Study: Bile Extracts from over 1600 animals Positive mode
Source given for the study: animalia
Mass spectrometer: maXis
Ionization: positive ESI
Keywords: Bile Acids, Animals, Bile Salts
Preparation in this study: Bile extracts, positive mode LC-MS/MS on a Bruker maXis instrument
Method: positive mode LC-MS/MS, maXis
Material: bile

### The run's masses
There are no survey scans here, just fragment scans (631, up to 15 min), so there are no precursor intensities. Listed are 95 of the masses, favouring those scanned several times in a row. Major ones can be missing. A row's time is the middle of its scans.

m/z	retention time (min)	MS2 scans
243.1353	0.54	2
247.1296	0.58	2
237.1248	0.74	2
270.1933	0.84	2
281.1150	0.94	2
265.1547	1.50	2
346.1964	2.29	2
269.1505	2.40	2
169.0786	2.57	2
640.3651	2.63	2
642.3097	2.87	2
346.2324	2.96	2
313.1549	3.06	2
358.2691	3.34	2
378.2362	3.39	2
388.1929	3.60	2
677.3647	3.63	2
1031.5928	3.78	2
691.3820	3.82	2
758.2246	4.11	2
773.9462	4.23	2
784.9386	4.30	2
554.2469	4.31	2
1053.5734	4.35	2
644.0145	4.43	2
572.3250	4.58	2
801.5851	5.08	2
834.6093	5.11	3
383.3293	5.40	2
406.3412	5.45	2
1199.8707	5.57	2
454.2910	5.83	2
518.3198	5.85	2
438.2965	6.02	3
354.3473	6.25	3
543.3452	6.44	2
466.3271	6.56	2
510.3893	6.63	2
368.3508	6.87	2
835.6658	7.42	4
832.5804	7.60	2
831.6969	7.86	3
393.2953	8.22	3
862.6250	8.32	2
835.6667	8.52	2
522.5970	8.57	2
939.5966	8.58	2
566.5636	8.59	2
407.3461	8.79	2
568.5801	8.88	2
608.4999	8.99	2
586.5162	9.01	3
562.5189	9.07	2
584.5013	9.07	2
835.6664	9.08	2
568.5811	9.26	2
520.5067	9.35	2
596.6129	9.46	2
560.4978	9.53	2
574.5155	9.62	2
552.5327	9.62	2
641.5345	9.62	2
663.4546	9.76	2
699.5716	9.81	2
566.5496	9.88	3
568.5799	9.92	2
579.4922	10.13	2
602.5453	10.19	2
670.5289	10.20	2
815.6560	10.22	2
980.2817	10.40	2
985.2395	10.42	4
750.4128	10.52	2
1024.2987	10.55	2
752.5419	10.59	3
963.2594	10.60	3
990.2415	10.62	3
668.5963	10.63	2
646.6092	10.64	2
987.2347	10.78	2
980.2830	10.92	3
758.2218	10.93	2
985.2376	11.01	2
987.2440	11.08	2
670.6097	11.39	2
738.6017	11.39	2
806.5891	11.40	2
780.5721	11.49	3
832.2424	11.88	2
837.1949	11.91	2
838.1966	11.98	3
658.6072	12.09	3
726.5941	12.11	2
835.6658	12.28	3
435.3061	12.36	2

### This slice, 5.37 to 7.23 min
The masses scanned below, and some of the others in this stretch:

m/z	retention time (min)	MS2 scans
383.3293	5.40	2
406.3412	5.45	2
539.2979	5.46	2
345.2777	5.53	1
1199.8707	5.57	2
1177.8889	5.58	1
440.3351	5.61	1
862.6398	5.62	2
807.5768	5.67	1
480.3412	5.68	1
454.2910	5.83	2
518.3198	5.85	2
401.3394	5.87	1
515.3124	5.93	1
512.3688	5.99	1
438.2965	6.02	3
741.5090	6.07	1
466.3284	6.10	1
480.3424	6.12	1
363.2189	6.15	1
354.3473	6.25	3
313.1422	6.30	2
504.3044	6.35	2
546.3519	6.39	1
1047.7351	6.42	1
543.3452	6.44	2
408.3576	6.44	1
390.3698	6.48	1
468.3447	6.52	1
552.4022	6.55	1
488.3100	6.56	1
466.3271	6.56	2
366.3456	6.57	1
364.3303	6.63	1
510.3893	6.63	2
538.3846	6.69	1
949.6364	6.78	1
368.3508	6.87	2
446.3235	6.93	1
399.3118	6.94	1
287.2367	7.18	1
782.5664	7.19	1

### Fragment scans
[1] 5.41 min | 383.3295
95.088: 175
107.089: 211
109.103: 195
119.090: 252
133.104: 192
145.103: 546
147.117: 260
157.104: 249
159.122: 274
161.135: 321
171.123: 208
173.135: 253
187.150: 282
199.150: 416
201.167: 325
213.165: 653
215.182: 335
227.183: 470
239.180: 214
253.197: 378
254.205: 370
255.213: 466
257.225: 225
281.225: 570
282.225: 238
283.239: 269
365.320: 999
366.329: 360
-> Ion C27H43O+, likely [M+H-2H2O]+ of C27H46O3; structure open. Confidence 0.78. Class: Steroids and steroid derivatives.
Peak assignments:
  147.117 = C11H15+
  187.150 = C14H19+
  199.150 = C15H19+
  213.165 = C16H21+
  239.180 = C18H23+
  253.197 = C19H25+
  255.213 = C19H27+
  257.225 = C19H29+
  281.225 = C21H29+
  365.320 = C27H41+ (H2O lost)
Ranked candidates for C27H46O3 [M+H-2H2O]+:
  CC(C)=CCCC(C)C1CCC2C3C(O)CC4CC(O)CCC4(C)C3CC(O)C12C 0.11
  not listed 0.89

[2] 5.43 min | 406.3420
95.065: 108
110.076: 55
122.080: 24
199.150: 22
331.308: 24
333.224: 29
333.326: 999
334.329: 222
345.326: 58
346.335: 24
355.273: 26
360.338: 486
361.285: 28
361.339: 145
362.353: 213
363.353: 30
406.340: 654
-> Ion C24H44N3O2+, likely [M+H]+ of C24H43N3O2; structure open. Confidence 0.97.
Peak assignments:
  333.326 = C22H41N2+ (C2H3NO2 lost)
  345.326 = C23H41N2+ (CH3NO2 lost)
  360.338 = C23H42N3+ (CH2O2 lost)
  362.353 = C23H44N3+ (CO2 lost)
  406.340 = C24H44N3O2+ (precursor)

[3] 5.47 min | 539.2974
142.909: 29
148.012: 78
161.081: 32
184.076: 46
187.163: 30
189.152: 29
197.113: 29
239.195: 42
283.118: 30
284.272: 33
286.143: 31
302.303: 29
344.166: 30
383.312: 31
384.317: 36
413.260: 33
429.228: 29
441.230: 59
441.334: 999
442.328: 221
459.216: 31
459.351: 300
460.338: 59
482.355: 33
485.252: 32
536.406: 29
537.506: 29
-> Ion formula probably C27H48NaO7S+. This scan alone may not settle the call. Confidence 0.77.
Peak assignments:
  441.334 = C27H46NaO3+ (H2O4S lost)

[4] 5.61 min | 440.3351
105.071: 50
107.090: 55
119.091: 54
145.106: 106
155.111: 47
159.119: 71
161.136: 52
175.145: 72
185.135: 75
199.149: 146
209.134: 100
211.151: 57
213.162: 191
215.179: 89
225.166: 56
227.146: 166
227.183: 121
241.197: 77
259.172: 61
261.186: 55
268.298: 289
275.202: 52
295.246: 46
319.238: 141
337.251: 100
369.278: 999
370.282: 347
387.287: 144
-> Composition C25H46NO5+; not identified further. Confidence 1.00. Class: Steroids and steroid derivatives.
Peak assignments:
  105.071 = C8H9+
  199.149 = C15H19+
  209.134 = C16H17+
  215.179 = C16H23+
  225.166 = C17H21+
  241.197 = C18H25+
  268.298 = C18H38N+
  337.251 = C24H33O+
  369.278 = C25H37O2+
  387.287 = C25H39O3+ (2 H2O + NH3 lost)

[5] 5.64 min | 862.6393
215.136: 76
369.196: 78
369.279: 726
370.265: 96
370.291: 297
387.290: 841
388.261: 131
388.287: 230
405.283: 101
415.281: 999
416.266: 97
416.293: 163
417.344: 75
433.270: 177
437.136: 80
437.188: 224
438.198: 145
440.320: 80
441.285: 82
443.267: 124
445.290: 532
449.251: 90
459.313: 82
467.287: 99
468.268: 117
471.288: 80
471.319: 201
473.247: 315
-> Ion formula probably C50H88NO10+. Another ion of the same compound would help confirm this. Confidence 0.88.
Peak assignments:
  369.279 = C25H37O2+
  387.290 = C25H39O3+
  388.287 = C24H38NO3+
  416.266 = C21H38NO7+
  441.285 = C24H41O7+
  445.290 = C34H37+
  459.313 = C28H43O5+
  467.287 = C22H43O10+
  471.288 = C32H39O3+
  471.319 = C22H47O10+

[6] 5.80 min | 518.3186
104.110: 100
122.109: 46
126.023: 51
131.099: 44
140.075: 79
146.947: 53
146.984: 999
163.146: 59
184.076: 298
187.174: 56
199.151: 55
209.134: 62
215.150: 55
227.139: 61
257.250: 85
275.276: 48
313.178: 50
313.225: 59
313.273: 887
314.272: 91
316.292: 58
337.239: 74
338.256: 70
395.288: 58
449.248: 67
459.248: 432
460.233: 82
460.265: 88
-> A weak lead: LPC 16:0, C24H50NO7P, [M+Na]+. Confidence 0.59.
Peak assignments:
  146.947 = CHNaO5P+
  146.984 = C4H4O4P+
  184.076 = C12H10NO+
  209.134 = C16H17+
  257.250 = C16H33O2+
  275.276 = C20H35+
  313.178 = C13H30O6P+
  313.273 = C19H37O3+
  314.272 = C18H36NO3+
  459.248 = C21H41NaO7P+ (C3H9N lost)

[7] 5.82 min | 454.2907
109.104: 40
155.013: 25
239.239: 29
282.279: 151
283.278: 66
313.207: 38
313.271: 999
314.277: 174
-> [M+H]+ of LPE 16:0, C21H44NO7P (rule-based lipid annotation).
Peak assignments:
  282.279 = C18H36NO+

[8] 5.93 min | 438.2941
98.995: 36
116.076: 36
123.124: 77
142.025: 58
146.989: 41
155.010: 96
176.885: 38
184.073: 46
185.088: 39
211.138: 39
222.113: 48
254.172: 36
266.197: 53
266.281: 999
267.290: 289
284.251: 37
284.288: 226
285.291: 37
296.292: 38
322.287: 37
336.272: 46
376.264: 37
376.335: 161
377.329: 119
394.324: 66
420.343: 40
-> Ion formula probably C21H45NO6P+. This scan alone may not settle the call.

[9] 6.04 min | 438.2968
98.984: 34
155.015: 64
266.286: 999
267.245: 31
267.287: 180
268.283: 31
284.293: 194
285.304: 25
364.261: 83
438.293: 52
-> Ion C21H45NO6P+, likely [M+H]+ of C21H44NO6P; structure open. Confidence 0.96.
Peak assignments:
  266.286 = C18H36N+
  284.293 = C18H38NO+
  364.261 = C18H39NO4P+ (C3H6O2 lost)

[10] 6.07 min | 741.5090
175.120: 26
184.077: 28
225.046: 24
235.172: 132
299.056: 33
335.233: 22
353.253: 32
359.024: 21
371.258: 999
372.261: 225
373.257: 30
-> [2M+H]+ of C24H34O3; best candidate, uncertain: 3-oxochola-4,6-dien-24-oate, CC(CCC(=O)O)C1CCC2C3C=CC4=CC(=O)CCC4(C)C3CCC12C. Another ion of the same compound would help confirm this. Confidence 0.67.
Peak assignments:
  371.258 = C24H35O3+

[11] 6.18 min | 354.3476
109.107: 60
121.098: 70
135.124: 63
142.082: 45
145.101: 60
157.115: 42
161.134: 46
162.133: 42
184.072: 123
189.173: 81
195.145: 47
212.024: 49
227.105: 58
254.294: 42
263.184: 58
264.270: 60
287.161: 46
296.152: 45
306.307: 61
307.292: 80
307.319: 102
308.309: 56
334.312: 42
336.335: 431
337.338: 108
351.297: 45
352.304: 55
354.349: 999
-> Ion formula probably C21H44N3O+. This scan alone may not settle the call.

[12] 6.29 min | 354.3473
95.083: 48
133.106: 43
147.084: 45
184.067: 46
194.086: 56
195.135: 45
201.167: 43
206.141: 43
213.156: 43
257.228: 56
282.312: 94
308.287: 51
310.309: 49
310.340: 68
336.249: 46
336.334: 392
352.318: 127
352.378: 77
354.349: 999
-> Ion formula probably C21H44N3O+. This scan alone may not settle the call.

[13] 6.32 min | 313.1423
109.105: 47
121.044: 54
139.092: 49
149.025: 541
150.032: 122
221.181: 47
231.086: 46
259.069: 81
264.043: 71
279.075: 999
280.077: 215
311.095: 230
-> Composition C19H21O4+; not identified further. Some main peaks are unassigned, so the spectrum may be mixed.

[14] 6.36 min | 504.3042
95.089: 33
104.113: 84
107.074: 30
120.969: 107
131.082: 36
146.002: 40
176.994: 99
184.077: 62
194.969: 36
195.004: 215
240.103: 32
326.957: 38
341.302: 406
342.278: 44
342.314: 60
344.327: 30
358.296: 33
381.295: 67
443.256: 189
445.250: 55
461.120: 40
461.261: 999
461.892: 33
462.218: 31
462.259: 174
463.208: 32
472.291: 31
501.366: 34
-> Composition C23H48NNaO7P+; not identified further. This scan alone may not settle the call.

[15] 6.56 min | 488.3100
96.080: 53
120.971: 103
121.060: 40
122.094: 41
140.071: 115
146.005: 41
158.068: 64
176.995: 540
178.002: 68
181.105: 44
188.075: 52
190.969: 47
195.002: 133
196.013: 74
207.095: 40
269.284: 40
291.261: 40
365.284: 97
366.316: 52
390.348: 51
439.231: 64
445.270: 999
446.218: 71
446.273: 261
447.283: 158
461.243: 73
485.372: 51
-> A weak lead: LPE O-18:1, C23H48NO6P, [M+Na]+. Confidence 0.63.
Peak assignments:
  96.080 = C6H10N+
  122.094 = C6H13NNa+
  140.071 = C7H10NO2+
  195.002 = C3H9NaO6P+
  365.284 = C19H42O4P+
  366.316 = C19H45NO3P+
  445.270 = C21H43NaO6P+ (C2H5N lost)
  447.283 = C21H45NaO6P+ (C2H3N lost)

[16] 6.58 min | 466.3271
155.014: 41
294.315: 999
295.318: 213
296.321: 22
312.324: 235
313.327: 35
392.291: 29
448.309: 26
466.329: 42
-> Comes out with scan 15, and the two masses fit one molecule, C23H48NO6P, as [M+Na]+ there and [M+H]+ here. That would make the ion C23H49NO6P+.
Peak assignments:
  294.315 = C20H40N+
  312.324 = C20H42NO+
  466.329 = C23H49NO6P+ (precursor)
Ranked candidates for C23H48NO6P [M+H]+:
  CCCCCCCCC=CCCCCCCCCNCCOP(=O)(O)OCC(O)CO (in silico) 0.09
  not listed 0.91

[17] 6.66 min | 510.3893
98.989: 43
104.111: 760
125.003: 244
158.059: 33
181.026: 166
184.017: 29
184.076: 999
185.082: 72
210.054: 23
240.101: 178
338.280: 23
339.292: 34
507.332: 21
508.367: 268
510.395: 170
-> Composition C26H57NO6P+; not identified further.

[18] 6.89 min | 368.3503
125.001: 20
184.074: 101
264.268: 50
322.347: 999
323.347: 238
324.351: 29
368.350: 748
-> Ion C23H46NO2+, likely [M+H]+ of C23H45NO2; structure open. Confidence 0.97.
Peak assignments:
  264.268 = C18H34N+
  322.347 = C22H44N+ (CH2O2 lost)
  368.350 = C23H46NO2+ (precursor)
Ranked candidates for C23H45NO2 [M+H]+:
  CCCCCCCCCCCCCCCCCNC1(C(=O)O)CCCC1 0.20
  CCCCCCCCC=CCCCCCCCCNC(C(=O)O)C(C)C 0.16
  not listed 0.64

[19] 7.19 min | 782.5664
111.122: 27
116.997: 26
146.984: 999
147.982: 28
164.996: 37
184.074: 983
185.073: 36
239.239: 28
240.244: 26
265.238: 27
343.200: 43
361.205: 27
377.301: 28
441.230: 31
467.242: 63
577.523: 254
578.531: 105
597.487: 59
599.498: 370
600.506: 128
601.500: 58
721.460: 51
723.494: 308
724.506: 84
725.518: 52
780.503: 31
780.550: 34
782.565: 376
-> Composition C42H82NNaO8P+; not identified further. Confidence 0.97.
Peak assignments:
  146.984 = C4H4O4P+
  343.200 = C16H33NaO4P+
  600.506 = C33H72NNaO4P+
  723.494 = C39H73NaO8P+ (C3H9N lost)
  782.565 = C42H82NNaO8P+ (precursor)

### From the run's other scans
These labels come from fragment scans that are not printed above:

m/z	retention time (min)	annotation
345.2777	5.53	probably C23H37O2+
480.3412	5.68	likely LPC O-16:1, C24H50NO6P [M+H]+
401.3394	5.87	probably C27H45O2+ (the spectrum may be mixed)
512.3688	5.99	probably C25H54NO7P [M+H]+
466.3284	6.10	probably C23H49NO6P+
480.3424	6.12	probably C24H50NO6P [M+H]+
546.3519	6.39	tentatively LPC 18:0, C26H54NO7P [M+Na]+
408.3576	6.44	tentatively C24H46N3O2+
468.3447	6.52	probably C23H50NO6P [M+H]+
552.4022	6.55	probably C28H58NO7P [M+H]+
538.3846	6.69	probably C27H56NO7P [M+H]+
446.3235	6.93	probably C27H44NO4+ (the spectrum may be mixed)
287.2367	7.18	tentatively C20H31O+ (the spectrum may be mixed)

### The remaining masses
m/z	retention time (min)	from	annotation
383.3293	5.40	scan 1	probably C27H46O3 [M+H-2H2O]+
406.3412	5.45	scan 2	probably C24H43N3O2 [M+H]+
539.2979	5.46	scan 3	tentatively C27H48NaO7S+
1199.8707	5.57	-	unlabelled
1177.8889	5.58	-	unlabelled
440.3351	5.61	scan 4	C25H46NO5+
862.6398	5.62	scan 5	tentatively C50H88NO10+
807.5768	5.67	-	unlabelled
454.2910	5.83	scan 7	LPE 16:0, C21H44NO7P [M+H]+
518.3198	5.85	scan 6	tentatively LPC 16:0, C24H50NO7P [M+Na]+
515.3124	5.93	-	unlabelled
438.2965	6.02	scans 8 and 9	probably C21H44NO6P [M+H]+
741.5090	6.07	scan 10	tentatively 3-oxochola-4,6-dien-24-oate, C24H34O3 [2M+H]+
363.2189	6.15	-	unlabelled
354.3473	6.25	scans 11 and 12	tentatively C21H44N3O+
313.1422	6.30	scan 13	probably C19H21O4+ (the spectrum may be mixed)
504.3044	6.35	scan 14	probably C23H48NNaO7P+
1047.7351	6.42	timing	probably [2M+H]+ of the molecule that gives 546.3519 (tentatively LPC 18:0)
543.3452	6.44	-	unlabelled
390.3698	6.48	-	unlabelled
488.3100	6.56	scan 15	tentatively LPE O-18:1, C23H48NO6P [M+Na]+
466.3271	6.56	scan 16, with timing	probably [M+H]+ of the molecule that gives 488.3100 (tentatively LPE O-18:1)
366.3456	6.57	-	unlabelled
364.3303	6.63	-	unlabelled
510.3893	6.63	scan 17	probably C26H57NO6P+
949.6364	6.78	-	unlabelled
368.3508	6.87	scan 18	probably C23H45NO2 [M+H]+
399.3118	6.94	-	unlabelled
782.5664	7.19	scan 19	C42H82NNaO8P+

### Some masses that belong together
- At 6.39 min, 2 masses probably come from one molecule, tentatively LPC 18:0 (C26H54NO7P): 546.3519 [M+Na]+ and 1047.7351 [2M+H]+.
- At 6.56 min, 2 masses probably come from one molecule, tentatively LPE O-18:1 (C23H48NO6P): 488.3100 [M+Na]+ and 466.3271 [M+H]+.